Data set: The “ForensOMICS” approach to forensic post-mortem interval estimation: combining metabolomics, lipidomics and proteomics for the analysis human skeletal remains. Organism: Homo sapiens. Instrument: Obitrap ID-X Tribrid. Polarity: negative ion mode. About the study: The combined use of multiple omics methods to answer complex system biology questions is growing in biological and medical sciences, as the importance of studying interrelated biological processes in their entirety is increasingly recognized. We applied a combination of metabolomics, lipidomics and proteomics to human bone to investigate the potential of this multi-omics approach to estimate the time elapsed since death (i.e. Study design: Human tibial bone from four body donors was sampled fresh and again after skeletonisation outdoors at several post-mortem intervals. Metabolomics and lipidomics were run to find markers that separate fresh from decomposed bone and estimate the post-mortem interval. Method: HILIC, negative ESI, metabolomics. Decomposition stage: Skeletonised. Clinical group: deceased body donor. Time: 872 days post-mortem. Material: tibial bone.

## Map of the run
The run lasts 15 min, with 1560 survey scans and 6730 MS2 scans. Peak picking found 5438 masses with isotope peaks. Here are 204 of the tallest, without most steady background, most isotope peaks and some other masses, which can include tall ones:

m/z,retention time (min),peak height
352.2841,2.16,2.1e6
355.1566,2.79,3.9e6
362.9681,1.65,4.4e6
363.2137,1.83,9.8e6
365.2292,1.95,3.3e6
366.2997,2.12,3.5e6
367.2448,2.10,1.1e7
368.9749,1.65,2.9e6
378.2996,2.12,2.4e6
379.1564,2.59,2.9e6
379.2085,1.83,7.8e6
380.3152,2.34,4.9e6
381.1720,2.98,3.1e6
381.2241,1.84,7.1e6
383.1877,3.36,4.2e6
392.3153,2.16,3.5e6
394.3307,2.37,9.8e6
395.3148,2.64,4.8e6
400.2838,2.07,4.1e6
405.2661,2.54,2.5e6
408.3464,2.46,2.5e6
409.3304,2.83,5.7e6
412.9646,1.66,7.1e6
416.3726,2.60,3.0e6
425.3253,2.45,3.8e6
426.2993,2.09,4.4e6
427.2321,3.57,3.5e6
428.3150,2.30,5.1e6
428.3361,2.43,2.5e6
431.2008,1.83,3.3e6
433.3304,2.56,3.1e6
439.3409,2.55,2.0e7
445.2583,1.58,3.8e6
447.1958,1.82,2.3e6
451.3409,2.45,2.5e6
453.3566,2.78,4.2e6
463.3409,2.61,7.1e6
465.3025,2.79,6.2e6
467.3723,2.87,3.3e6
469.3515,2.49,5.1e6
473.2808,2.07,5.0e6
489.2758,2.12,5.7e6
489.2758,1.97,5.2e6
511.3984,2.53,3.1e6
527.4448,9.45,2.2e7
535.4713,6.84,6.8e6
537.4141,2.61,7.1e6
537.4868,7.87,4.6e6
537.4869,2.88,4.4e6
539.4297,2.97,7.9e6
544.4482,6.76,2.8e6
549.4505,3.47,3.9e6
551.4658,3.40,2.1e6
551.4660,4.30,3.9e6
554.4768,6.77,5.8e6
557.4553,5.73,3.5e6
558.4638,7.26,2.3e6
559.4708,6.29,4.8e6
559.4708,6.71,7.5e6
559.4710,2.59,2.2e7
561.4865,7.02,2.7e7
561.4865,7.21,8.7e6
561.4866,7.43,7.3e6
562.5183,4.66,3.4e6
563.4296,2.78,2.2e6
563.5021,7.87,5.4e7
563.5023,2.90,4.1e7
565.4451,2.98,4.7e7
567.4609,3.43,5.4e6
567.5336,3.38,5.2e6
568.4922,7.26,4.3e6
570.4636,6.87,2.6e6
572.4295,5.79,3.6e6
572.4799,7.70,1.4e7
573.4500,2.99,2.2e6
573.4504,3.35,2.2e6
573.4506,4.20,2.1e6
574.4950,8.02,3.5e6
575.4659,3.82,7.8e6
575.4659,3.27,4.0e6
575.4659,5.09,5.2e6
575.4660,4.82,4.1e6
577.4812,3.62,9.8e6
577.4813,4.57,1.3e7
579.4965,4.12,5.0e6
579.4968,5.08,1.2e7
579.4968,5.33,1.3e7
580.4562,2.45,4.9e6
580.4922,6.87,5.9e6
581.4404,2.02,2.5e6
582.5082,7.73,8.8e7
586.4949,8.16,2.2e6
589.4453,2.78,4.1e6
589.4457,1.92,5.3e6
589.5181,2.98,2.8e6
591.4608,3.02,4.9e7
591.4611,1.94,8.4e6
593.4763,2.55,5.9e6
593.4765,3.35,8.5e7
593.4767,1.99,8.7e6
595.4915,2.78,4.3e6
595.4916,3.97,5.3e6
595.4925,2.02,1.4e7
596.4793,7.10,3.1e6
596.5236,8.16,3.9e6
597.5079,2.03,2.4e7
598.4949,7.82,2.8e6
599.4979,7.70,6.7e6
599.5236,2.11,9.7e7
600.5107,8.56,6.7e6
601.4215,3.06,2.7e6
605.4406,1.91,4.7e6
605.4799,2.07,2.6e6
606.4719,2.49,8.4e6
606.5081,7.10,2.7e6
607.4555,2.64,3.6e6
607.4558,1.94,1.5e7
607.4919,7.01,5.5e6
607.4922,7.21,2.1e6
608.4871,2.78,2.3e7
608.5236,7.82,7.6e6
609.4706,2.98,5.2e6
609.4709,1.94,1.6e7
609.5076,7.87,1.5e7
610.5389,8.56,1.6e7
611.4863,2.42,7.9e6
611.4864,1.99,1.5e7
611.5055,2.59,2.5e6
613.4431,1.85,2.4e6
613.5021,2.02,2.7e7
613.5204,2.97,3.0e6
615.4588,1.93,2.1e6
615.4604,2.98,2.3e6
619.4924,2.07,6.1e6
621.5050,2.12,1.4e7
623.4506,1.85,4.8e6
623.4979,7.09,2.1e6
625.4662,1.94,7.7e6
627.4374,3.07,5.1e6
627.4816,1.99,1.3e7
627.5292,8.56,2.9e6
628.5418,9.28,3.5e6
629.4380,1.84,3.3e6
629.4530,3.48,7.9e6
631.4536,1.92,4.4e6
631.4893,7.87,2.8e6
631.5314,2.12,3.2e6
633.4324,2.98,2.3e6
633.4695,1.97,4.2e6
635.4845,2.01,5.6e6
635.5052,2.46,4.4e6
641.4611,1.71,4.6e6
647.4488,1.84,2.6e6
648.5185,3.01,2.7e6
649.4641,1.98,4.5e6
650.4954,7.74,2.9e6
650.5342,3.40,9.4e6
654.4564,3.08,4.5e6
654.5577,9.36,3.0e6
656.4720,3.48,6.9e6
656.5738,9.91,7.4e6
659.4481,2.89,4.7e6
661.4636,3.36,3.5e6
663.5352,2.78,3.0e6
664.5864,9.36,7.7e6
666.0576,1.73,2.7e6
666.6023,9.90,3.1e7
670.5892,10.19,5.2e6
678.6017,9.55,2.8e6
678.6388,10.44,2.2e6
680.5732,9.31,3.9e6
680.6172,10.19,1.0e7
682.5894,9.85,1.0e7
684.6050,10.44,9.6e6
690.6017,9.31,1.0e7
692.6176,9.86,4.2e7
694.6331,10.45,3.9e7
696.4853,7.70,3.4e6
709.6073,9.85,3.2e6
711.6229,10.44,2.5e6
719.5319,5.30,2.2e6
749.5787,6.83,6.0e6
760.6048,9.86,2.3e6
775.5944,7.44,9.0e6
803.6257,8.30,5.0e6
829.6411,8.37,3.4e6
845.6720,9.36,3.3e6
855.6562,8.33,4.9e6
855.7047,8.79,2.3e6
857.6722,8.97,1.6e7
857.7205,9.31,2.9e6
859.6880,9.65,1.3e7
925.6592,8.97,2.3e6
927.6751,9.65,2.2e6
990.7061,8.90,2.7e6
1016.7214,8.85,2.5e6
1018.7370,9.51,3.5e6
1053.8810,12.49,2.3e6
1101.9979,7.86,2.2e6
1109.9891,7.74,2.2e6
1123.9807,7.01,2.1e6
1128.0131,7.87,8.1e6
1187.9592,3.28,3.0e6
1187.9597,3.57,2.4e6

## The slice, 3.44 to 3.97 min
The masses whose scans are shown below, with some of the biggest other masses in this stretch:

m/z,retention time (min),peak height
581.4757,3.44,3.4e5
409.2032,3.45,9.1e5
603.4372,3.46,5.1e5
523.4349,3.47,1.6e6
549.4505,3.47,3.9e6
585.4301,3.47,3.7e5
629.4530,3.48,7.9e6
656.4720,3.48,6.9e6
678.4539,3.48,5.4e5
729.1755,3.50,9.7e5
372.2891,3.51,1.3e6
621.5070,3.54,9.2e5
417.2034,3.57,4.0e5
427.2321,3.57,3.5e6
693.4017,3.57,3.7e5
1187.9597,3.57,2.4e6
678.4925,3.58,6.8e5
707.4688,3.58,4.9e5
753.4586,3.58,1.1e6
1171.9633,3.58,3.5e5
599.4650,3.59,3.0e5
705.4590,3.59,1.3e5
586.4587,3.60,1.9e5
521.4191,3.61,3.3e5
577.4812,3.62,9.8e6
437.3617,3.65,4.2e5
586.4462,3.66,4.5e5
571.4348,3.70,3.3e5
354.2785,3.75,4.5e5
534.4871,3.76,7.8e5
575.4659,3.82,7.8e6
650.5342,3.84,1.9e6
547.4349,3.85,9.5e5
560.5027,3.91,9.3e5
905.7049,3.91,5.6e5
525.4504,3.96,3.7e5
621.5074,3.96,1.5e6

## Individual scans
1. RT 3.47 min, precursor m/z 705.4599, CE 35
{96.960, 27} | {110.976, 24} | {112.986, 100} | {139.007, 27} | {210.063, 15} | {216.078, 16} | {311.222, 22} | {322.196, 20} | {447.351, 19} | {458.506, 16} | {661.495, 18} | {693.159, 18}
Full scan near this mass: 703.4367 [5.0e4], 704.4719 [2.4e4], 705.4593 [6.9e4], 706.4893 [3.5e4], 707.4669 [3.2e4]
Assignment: Ion formula C38H64F3O8-; adduct and structure open. Estimated probability 0.91. Likely class: Fatty Acyls. Another ion of the same compound would help confirm this.
Assigned peaks:
447.351 = C25H48FO5-
112.986 = C2F3O2-

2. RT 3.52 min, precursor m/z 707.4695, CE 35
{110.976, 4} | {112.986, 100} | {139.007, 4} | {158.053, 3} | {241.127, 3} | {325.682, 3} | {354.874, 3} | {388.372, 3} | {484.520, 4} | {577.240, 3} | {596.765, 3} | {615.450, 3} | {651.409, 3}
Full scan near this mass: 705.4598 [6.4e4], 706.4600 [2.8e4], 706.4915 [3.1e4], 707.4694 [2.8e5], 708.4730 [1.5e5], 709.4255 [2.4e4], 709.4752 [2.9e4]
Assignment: Best ion formula, uncertain: C40H67O10-. A better scan would help confirm this. Much of the strong signal is not assigned to this ion.

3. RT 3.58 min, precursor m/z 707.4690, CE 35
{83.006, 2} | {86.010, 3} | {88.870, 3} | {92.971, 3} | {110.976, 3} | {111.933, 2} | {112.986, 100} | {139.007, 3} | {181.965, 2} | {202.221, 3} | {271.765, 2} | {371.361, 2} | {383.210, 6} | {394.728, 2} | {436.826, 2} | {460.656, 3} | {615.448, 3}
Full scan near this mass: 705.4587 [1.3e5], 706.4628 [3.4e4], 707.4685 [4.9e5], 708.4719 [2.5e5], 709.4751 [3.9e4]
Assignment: Best ion formula, uncertain: C40H67O10-. A better scan would help confirm this. Much of the strong signal is not assigned to this ion.

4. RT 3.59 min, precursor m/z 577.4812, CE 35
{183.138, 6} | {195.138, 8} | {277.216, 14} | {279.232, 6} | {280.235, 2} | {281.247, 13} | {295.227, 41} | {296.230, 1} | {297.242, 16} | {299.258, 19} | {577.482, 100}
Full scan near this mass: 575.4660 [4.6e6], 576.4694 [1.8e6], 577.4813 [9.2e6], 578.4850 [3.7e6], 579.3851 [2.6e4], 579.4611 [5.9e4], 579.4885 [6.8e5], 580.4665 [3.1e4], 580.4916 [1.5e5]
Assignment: Ion formula C36H65O5-; adduct and structure open. Estimated probability 0.97. Likely class: Fatty Acyls.
Assigned peaks:
577.482 = precursor
299.258 = C18H35O3-
297.242 = C18H33O3-
295.227 = C18H31O3-
281.247 = C18H33O2-
279.232 = C18H31O2-
277.216 = C18H29O2-
195.138 = C12H19O2-
183.138 = C11H19O2-

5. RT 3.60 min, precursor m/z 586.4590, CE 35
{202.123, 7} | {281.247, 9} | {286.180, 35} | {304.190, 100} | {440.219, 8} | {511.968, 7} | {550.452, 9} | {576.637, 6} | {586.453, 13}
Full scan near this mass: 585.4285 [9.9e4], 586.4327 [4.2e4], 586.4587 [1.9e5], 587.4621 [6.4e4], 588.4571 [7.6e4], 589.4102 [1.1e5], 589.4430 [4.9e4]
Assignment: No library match. Tentative formulas, best first: C35H60N3O4-, score 0.21.

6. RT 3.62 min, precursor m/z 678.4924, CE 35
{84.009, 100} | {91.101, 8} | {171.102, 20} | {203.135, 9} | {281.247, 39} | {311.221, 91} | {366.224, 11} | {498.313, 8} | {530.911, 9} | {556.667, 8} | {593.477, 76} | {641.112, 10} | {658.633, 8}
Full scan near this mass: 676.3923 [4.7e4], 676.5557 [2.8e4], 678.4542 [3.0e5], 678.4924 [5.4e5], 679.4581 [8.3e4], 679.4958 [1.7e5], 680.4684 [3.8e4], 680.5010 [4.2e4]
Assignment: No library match. Tentative formulas, best first: C39H68NO8-, score 0.68; C36H72NO8S-, score 0.15. The first would be C39H69NO8 as [M-H]-. Assuming C39H68NO8-: fragment formulas: 593.477 C36H65O6-, 311.221 C18H31O4-, 281.247 C18H33O2-, 171.102 C9H15O3-, 84.009 C3H2NO2-.

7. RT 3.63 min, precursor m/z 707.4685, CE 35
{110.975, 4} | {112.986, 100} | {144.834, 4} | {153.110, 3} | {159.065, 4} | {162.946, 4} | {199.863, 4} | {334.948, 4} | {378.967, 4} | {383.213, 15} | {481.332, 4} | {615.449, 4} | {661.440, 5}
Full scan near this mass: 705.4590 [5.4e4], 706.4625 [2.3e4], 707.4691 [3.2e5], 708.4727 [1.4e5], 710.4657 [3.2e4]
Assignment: Best ion formula, uncertain: C40H67O10-. A better scan would help confirm this. Much of the strong signal is not assigned to this ion.

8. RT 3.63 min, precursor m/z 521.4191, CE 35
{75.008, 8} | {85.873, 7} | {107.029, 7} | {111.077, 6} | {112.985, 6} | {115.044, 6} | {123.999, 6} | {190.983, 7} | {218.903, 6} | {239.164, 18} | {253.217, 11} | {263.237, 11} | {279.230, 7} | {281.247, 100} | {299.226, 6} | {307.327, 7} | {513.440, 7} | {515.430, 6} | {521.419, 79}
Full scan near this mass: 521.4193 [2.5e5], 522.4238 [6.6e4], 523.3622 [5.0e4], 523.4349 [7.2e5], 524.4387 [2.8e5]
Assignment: Best ion formula, uncertain: C32H57O5-. Estimated probability 0.55.
Assigned peaks:
521.419 = precursor
281.247 = C18H33O2-
279.230 = C18H31O2-
263.237 = C18H31O-
253.217 = C16H29O2-
239.164 = C14H23O3-
75.008 = C2H3O3-

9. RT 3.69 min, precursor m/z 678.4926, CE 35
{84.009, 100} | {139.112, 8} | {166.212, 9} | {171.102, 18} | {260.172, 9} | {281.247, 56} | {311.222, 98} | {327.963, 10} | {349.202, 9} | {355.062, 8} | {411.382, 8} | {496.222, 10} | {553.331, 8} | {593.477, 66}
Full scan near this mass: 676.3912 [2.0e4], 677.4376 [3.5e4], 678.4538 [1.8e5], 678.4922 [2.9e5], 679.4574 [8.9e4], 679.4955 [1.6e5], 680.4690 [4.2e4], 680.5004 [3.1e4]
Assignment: Best ion formula, uncertain: C36H72NO8S-. Another ion of the same compound would help confirm this. Estimated probability 0.55.
Assigned peaks:
411.382 = C26H51O3-
311.222 = C18H31O4-
281.247 = C18H33O2-
171.102 = C9H15O3-
139.112 = C9H15O-
84.009 = C3H2NO2-

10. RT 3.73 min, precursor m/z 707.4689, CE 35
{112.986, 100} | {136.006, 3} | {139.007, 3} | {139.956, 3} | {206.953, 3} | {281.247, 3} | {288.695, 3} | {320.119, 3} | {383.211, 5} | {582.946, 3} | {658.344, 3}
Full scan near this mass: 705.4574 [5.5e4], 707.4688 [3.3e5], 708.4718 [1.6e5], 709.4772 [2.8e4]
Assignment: Best ion formula, uncertain: C40H67O10-. A better scan would help confirm this. Much of the strong signal is not assigned to this ion.

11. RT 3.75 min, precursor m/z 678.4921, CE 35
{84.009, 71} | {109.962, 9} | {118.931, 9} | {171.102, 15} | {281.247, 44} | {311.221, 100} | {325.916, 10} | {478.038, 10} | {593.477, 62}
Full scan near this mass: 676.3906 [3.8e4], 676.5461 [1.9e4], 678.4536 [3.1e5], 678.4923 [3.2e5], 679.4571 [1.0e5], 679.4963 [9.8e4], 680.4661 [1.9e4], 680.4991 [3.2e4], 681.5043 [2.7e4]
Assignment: Best ion formula, uncertain: C36H72NO8S-. Another ion of the same compound would help confirm this. Estimated probability 0.69.
Assigned peaks:
311.221 = C18H31O4-
281.247 = C18H33O2-
171.102 = C9H15O3-
84.009 = C3H2NO2-

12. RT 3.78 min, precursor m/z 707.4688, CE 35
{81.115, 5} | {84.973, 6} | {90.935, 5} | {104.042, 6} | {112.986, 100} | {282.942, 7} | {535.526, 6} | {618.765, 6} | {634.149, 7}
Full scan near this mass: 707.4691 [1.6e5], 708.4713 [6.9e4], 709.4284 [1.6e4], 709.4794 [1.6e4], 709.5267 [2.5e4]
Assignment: Best ion formula, uncertain: C40H67O10-. A better scan would help confirm this. Much of the strong signal is not assigned to this ion.

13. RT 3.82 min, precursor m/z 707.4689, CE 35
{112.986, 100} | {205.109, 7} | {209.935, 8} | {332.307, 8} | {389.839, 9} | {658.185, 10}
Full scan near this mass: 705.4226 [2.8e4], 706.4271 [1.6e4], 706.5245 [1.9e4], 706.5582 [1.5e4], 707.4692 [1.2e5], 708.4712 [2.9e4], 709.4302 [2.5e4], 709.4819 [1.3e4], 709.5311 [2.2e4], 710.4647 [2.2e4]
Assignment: Ion formula C38H66F3O8-; adduct and structure open. Estimated probability 0.98. Likely class: Fatty Acyls. Another ion of the same compound would help confirm this.
Assigned peaks:
112.986 = C2F3O2-

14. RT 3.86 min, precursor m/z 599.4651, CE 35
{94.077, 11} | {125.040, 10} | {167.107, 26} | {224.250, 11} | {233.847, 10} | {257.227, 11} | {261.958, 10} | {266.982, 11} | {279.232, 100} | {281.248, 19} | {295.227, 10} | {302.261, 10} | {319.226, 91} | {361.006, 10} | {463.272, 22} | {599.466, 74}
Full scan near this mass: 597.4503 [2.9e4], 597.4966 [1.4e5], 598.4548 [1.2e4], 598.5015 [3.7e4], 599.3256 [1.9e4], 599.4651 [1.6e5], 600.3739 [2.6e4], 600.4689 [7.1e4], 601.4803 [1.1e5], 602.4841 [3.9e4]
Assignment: Best ion formula, uncertain: C36H64NaO5-. Estimated probability 0.77. Likely class: Fatty Acyls. Another ion of the same compound would help confirm this.
Assigned peaks:
599.466 = precursor
295.227 = C18H31O3-
257.227 = C19H29-
167.107 = C10H15O2-

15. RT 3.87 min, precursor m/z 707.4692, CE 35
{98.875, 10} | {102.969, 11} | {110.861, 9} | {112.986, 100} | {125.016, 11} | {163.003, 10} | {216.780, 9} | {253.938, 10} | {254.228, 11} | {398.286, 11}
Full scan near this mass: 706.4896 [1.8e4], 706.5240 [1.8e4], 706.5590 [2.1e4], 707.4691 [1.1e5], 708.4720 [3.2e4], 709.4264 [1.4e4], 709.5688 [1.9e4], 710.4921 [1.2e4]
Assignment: Ion formula C38H66F3O8-; adduct and structure open. Estimated probability 0.98. Likely class: Fatty Acyls. Another ion of the same compound would help confirm this.
Assigned peaks:
112.986 = C2F3O2-

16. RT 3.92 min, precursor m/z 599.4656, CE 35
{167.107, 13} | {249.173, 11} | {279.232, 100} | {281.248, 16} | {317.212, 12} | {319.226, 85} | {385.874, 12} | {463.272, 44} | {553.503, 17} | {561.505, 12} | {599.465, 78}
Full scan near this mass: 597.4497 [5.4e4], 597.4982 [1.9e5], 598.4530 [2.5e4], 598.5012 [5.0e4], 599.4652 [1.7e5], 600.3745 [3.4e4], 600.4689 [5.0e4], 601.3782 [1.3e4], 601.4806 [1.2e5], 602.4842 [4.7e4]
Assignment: Best ion formula, uncertain: C36H64NaO5-. Estimated probability 0.74. Likely class: Fatty Acyls. Another ion of the same compound would help confirm this.
Assigned peaks:
599.465 = precursor
317.212 = C20H29O3-
281.248 = C18H33O2-
167.107 = C10H15O2-

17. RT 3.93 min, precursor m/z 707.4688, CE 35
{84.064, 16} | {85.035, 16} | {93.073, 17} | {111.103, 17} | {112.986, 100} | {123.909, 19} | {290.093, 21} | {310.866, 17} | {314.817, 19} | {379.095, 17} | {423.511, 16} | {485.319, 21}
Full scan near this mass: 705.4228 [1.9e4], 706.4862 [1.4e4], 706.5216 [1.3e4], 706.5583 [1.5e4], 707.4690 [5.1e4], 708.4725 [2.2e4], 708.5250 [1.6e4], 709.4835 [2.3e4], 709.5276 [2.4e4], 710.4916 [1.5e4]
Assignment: Ion formula C38H66F3O8-; adduct and structure open. Another ion of the same compound would help confirm this.

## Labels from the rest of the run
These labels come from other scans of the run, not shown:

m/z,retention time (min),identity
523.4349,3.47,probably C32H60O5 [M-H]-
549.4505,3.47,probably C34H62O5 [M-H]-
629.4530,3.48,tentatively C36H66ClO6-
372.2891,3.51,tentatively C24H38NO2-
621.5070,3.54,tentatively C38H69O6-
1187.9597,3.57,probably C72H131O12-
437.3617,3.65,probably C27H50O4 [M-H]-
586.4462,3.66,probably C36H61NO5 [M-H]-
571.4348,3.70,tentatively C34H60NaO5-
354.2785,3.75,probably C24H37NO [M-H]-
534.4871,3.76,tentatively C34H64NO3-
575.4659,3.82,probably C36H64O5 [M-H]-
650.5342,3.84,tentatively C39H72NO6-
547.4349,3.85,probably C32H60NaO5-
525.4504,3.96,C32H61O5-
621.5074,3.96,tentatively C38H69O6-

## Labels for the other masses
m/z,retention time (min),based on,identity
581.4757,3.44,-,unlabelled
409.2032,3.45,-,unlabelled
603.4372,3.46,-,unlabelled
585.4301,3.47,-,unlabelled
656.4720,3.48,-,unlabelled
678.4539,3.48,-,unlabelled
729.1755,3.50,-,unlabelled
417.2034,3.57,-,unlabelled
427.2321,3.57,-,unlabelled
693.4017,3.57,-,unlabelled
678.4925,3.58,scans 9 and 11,tentatively C36H72NO8S-
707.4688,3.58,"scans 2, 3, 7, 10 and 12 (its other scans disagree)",tentatively C40H67O10- (the spectrum may be mixed)
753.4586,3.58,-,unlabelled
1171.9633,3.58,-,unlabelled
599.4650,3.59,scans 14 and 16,tentatively C36H64NaO5-
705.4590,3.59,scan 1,probably C38H64F3O8-
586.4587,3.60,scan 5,unlabelled
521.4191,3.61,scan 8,tentatively C32H57O5-
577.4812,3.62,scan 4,C36H65O5-
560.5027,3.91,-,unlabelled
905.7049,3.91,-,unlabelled